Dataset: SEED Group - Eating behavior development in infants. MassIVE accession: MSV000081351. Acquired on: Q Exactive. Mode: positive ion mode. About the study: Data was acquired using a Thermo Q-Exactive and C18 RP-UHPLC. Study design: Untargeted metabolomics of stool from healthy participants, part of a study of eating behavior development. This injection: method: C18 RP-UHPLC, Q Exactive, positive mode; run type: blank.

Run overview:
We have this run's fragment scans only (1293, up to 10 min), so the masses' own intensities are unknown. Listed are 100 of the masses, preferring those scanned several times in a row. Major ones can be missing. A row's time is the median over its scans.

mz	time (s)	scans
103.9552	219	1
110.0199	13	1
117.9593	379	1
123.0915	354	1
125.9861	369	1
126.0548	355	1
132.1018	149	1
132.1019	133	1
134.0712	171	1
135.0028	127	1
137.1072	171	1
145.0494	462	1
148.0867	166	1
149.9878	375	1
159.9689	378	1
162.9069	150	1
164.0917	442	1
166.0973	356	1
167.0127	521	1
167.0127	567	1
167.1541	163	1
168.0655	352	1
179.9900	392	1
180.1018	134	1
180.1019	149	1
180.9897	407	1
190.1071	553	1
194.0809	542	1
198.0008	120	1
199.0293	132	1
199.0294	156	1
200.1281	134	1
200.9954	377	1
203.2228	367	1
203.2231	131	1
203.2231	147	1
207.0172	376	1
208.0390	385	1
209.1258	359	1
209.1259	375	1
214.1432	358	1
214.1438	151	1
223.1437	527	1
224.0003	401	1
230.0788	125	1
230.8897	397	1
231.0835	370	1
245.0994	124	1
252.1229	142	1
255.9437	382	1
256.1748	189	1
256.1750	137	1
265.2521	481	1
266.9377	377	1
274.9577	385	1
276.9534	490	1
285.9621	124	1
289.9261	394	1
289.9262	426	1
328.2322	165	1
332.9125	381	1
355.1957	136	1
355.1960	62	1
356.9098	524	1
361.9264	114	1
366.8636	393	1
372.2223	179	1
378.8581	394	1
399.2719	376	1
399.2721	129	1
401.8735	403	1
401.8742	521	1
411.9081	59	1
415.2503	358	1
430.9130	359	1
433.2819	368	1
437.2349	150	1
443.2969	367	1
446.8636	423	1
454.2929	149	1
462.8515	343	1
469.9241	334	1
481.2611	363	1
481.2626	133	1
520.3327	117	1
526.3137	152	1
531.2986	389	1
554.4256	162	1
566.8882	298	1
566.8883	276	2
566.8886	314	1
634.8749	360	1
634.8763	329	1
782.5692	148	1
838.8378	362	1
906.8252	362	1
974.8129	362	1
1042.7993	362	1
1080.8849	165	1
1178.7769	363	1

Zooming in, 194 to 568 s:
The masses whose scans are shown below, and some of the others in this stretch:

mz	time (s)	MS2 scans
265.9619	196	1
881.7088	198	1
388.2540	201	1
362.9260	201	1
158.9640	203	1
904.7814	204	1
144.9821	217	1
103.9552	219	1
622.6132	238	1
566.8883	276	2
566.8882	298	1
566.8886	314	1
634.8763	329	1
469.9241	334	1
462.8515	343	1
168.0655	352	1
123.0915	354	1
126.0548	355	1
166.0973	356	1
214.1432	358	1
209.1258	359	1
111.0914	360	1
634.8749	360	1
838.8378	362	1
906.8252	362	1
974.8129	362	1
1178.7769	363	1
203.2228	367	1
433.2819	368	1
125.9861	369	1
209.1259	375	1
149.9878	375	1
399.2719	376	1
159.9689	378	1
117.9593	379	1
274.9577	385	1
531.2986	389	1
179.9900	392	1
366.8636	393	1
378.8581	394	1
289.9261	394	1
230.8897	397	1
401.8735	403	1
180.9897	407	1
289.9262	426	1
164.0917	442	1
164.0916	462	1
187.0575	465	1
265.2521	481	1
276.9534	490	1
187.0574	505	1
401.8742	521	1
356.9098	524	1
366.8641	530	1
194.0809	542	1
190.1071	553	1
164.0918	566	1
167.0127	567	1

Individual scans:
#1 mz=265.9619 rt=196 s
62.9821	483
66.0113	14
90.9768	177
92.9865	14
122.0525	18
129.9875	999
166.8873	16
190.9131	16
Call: Reads as inorganic or metal-containing ion. Confidence 0.80.

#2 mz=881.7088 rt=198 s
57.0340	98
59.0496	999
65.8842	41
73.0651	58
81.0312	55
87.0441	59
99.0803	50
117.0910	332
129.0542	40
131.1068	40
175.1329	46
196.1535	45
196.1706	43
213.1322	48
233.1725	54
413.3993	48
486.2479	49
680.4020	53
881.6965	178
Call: By mass alone: 117.0910 C6H13O2+, 87.0441 C4H7O2+, 73.0651 C4H9O+, 59.0496 C3H7O+, 57.0340 C3H5O+.

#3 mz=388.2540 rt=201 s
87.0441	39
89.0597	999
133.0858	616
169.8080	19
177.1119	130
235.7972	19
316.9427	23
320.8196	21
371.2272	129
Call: [M+NH4]+ of C16H34O9, probably Octaethylene glycol, OCCOCCOCCOCCOCCOCCOCCOCCO. Confidence 0.90.
Peak formulas, by exact mass: 89.0597 C4H9O2+ (*CCOCCO); 133.0858 C6H13O3+ (*CCOCCOCCO); 177.1119 C8H17O4+ (*CCOCCOCCOCCO); 371.2272 C16H35O9+ (loss of NH3)
Structure candidates for C16H34O9 [M+NH4]+, most likely first: Octaethylene glycol, OCCOCCOCCOCCOCCOCCOCCOCCO: 0.90; other: 0.10

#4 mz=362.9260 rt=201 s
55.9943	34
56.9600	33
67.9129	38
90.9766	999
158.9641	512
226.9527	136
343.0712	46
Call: Reads as salt cluster ion. Confidence 0.94.

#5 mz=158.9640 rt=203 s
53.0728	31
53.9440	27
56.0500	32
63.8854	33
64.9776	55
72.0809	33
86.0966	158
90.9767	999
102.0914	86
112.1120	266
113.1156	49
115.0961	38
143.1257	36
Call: No annotation.

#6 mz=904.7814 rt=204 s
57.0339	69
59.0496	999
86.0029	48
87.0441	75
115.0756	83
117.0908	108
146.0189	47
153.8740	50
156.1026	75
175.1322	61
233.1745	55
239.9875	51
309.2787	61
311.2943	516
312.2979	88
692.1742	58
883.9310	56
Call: By mass alone: 156.1026 C8H14NO2+, 115.0756 C6H11O2+, 87.0441 C4H7O2+, 59.0496 C3H7O+, 57.0339 C3H5O+.

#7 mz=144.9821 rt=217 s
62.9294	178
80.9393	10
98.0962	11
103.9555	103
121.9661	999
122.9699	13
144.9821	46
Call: Reads as inorganic or metal-containing ion. Confidence 0.80.

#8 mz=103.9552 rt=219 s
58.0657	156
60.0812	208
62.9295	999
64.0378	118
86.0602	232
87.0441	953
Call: Not annotated.

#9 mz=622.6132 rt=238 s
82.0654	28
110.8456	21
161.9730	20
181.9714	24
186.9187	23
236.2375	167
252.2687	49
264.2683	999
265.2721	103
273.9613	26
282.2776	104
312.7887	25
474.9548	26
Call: [M+H]+ of Cer 18:1;O2/22:0, C40H79NO3 (rule-based lipid annotation).
Peak formulas, by exact mass: 236.2375 C16H30N+; 252.2687 C17H34N+; 264.2683 C18H34N+; 282.2776 C18H36NO+

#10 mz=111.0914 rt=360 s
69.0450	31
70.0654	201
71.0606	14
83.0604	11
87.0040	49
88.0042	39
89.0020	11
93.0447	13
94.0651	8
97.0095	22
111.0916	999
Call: Composition C6H11N2+; not identified further. Confidence 1.00.
Peak formulas, by exact mass: 69.0450 C3H5N2+ (loss of C3H6); 70.0654 C4H8N+ (loss of C2H3N); 71.0606 C3H7N2+ (loss of C3H4); 83.0604 C4H7N2+ (loss of C2H4); 111.0916 C6H11N2+ (precursor)

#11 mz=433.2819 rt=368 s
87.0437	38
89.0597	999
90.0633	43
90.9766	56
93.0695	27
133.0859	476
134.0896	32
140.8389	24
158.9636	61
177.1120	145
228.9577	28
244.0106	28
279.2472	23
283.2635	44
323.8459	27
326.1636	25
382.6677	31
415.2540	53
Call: By mass alone: 133.0859 C6H13O3+, 89.0597 C4H9O2+. Possible markers: 133.0859 (polyethylene glycol unit), 89.0597 (polyethylene glycol unit).

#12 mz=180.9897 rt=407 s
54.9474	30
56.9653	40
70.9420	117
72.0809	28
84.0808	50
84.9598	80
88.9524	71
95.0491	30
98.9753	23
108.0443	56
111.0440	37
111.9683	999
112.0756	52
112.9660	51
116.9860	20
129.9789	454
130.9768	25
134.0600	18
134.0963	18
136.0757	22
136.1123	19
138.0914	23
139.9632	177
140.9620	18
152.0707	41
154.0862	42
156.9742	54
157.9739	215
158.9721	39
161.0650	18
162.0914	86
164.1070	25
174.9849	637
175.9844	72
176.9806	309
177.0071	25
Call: Reads as inorganic or metal-containing ion. Confidence 0.80.

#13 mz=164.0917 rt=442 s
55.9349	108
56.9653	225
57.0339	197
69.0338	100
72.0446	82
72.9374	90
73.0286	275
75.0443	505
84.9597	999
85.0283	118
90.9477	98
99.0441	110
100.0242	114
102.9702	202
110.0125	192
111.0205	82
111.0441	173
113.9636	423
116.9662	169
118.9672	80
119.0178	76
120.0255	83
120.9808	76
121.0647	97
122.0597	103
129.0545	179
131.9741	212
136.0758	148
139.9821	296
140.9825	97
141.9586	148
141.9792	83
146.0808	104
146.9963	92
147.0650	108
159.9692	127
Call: Best ion formula, uncertain: C6H14NO4+. Some main peaks are unassigned, so the spectrum may be mixed.

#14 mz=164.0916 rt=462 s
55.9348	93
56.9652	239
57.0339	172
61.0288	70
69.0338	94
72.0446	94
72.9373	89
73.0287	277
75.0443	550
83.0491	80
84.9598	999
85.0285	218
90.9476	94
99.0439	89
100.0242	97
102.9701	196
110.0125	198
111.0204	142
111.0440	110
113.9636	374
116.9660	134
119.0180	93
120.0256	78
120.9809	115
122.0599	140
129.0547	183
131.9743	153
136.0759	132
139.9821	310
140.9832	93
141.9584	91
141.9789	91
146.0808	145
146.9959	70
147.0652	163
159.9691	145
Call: Best ion formula, uncertain: C6H14NO4+.

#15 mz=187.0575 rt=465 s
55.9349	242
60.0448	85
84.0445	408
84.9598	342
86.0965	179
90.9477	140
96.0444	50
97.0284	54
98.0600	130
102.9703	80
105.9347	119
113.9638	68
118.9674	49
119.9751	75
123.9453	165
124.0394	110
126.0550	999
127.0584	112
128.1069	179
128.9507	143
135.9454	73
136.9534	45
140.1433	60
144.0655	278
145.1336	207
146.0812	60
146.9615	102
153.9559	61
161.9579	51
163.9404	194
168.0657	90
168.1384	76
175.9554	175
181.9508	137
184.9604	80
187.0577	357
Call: By mass alone: 96.0444 C5H6NO+, 84.0445 C4H6NO+. Possible markers: 84.0445 (glutamate or glutamine fragment).

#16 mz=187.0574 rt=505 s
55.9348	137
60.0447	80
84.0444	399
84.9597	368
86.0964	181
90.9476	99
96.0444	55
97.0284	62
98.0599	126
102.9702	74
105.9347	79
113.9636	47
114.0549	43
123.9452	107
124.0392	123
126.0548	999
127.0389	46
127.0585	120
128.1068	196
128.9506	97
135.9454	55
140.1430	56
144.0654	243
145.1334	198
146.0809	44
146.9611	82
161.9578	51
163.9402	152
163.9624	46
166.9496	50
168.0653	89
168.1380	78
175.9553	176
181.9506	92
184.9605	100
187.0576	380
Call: By mass alone: 96.0444 C5H6NO+, 84.0444 C4H6NO+. Possible markers: 84.0444 (glutamate or glutamine fragment).

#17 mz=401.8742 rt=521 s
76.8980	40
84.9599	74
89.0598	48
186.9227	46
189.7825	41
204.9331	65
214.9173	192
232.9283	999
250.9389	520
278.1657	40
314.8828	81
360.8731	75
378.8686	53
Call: Reads as inorganic or metal-containing ion. Confidence 0.80.

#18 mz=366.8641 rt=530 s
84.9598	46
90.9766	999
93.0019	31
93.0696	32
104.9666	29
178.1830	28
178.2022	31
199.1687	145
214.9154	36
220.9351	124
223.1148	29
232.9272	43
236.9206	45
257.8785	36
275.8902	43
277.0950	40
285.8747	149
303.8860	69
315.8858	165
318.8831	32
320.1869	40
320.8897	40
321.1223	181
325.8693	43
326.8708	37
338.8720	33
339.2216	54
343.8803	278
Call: Reads as inorganic or metal-containing ion. Confidence 0.80.

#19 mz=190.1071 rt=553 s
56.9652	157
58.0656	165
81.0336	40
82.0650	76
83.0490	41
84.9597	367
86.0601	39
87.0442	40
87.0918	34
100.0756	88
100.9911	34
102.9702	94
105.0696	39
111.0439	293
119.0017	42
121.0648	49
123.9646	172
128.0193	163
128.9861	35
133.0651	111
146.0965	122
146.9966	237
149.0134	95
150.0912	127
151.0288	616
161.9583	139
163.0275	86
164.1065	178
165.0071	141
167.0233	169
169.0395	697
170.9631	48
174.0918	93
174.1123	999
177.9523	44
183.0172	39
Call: Best ion formula, uncertain: C8H16NO4+. Some main peaks are unassigned, so the spectrum may be mixed.

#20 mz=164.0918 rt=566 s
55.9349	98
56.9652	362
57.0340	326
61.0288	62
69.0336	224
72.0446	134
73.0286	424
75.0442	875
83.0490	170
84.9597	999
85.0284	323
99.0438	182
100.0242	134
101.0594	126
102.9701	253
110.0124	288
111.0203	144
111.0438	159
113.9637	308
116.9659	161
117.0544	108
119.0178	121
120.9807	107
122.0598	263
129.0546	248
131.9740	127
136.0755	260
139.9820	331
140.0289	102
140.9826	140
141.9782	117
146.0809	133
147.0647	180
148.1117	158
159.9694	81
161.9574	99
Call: Best ion formula, uncertain: C6H14NO4+.

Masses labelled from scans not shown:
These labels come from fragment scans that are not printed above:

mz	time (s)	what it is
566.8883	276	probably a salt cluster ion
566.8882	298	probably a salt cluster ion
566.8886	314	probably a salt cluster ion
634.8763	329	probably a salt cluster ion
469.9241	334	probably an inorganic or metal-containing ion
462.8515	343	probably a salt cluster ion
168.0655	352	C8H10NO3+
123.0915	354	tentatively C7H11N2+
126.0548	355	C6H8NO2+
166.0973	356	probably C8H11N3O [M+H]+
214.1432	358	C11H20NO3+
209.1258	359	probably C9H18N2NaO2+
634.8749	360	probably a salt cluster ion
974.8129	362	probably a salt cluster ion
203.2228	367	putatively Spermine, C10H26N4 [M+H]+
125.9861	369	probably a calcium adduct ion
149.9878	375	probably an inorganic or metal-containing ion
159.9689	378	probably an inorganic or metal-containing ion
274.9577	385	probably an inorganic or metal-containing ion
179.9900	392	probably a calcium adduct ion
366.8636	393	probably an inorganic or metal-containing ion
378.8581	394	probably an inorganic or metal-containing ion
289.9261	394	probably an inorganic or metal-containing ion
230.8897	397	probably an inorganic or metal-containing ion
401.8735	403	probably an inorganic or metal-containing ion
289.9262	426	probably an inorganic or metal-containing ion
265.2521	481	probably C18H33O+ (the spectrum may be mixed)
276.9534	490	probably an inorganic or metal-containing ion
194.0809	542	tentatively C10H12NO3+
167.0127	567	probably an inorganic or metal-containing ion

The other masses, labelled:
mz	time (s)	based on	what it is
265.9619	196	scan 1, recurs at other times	probably an inorganic or metal-containing ion (perhaps background, or a peak's tail)
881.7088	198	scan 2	unassigned
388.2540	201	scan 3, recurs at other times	likely Octaethylene glycol, C16H34O9 [M+NH4]+, usually a lab contaminant (perhaps background, or a peak's tail)
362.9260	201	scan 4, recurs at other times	probably a salt cluster ion (perhaps background, or a peak's tail)
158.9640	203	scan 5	unassigned
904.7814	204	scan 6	unassigned
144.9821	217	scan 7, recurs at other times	probably an inorganic or metal-containing ion (perhaps background, or a peak's tail)
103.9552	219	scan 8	unassigned
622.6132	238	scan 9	Cer 18:1;O2/22:0, C40H79NO3 [M+H]+
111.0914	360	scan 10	C6H11N2+
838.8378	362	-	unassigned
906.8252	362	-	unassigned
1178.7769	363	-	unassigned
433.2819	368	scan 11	unassigned
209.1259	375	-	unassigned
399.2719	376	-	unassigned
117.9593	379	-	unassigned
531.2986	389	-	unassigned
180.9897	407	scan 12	probably an inorganic or metal-containing ion
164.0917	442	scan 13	tentatively C6H14NO4+ (the spectrum may be mixed)
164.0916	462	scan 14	tentatively C6H14NO4+
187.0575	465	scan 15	unassigned
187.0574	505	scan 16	unassigned
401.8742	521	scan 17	probably an inorganic or metal-containing ion
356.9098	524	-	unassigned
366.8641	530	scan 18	probably an inorganic or metal-containing ion
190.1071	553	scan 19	tentatively C8H16NO4+ (the spectrum may be mixed)
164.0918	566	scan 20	tentatively C6H14NO4+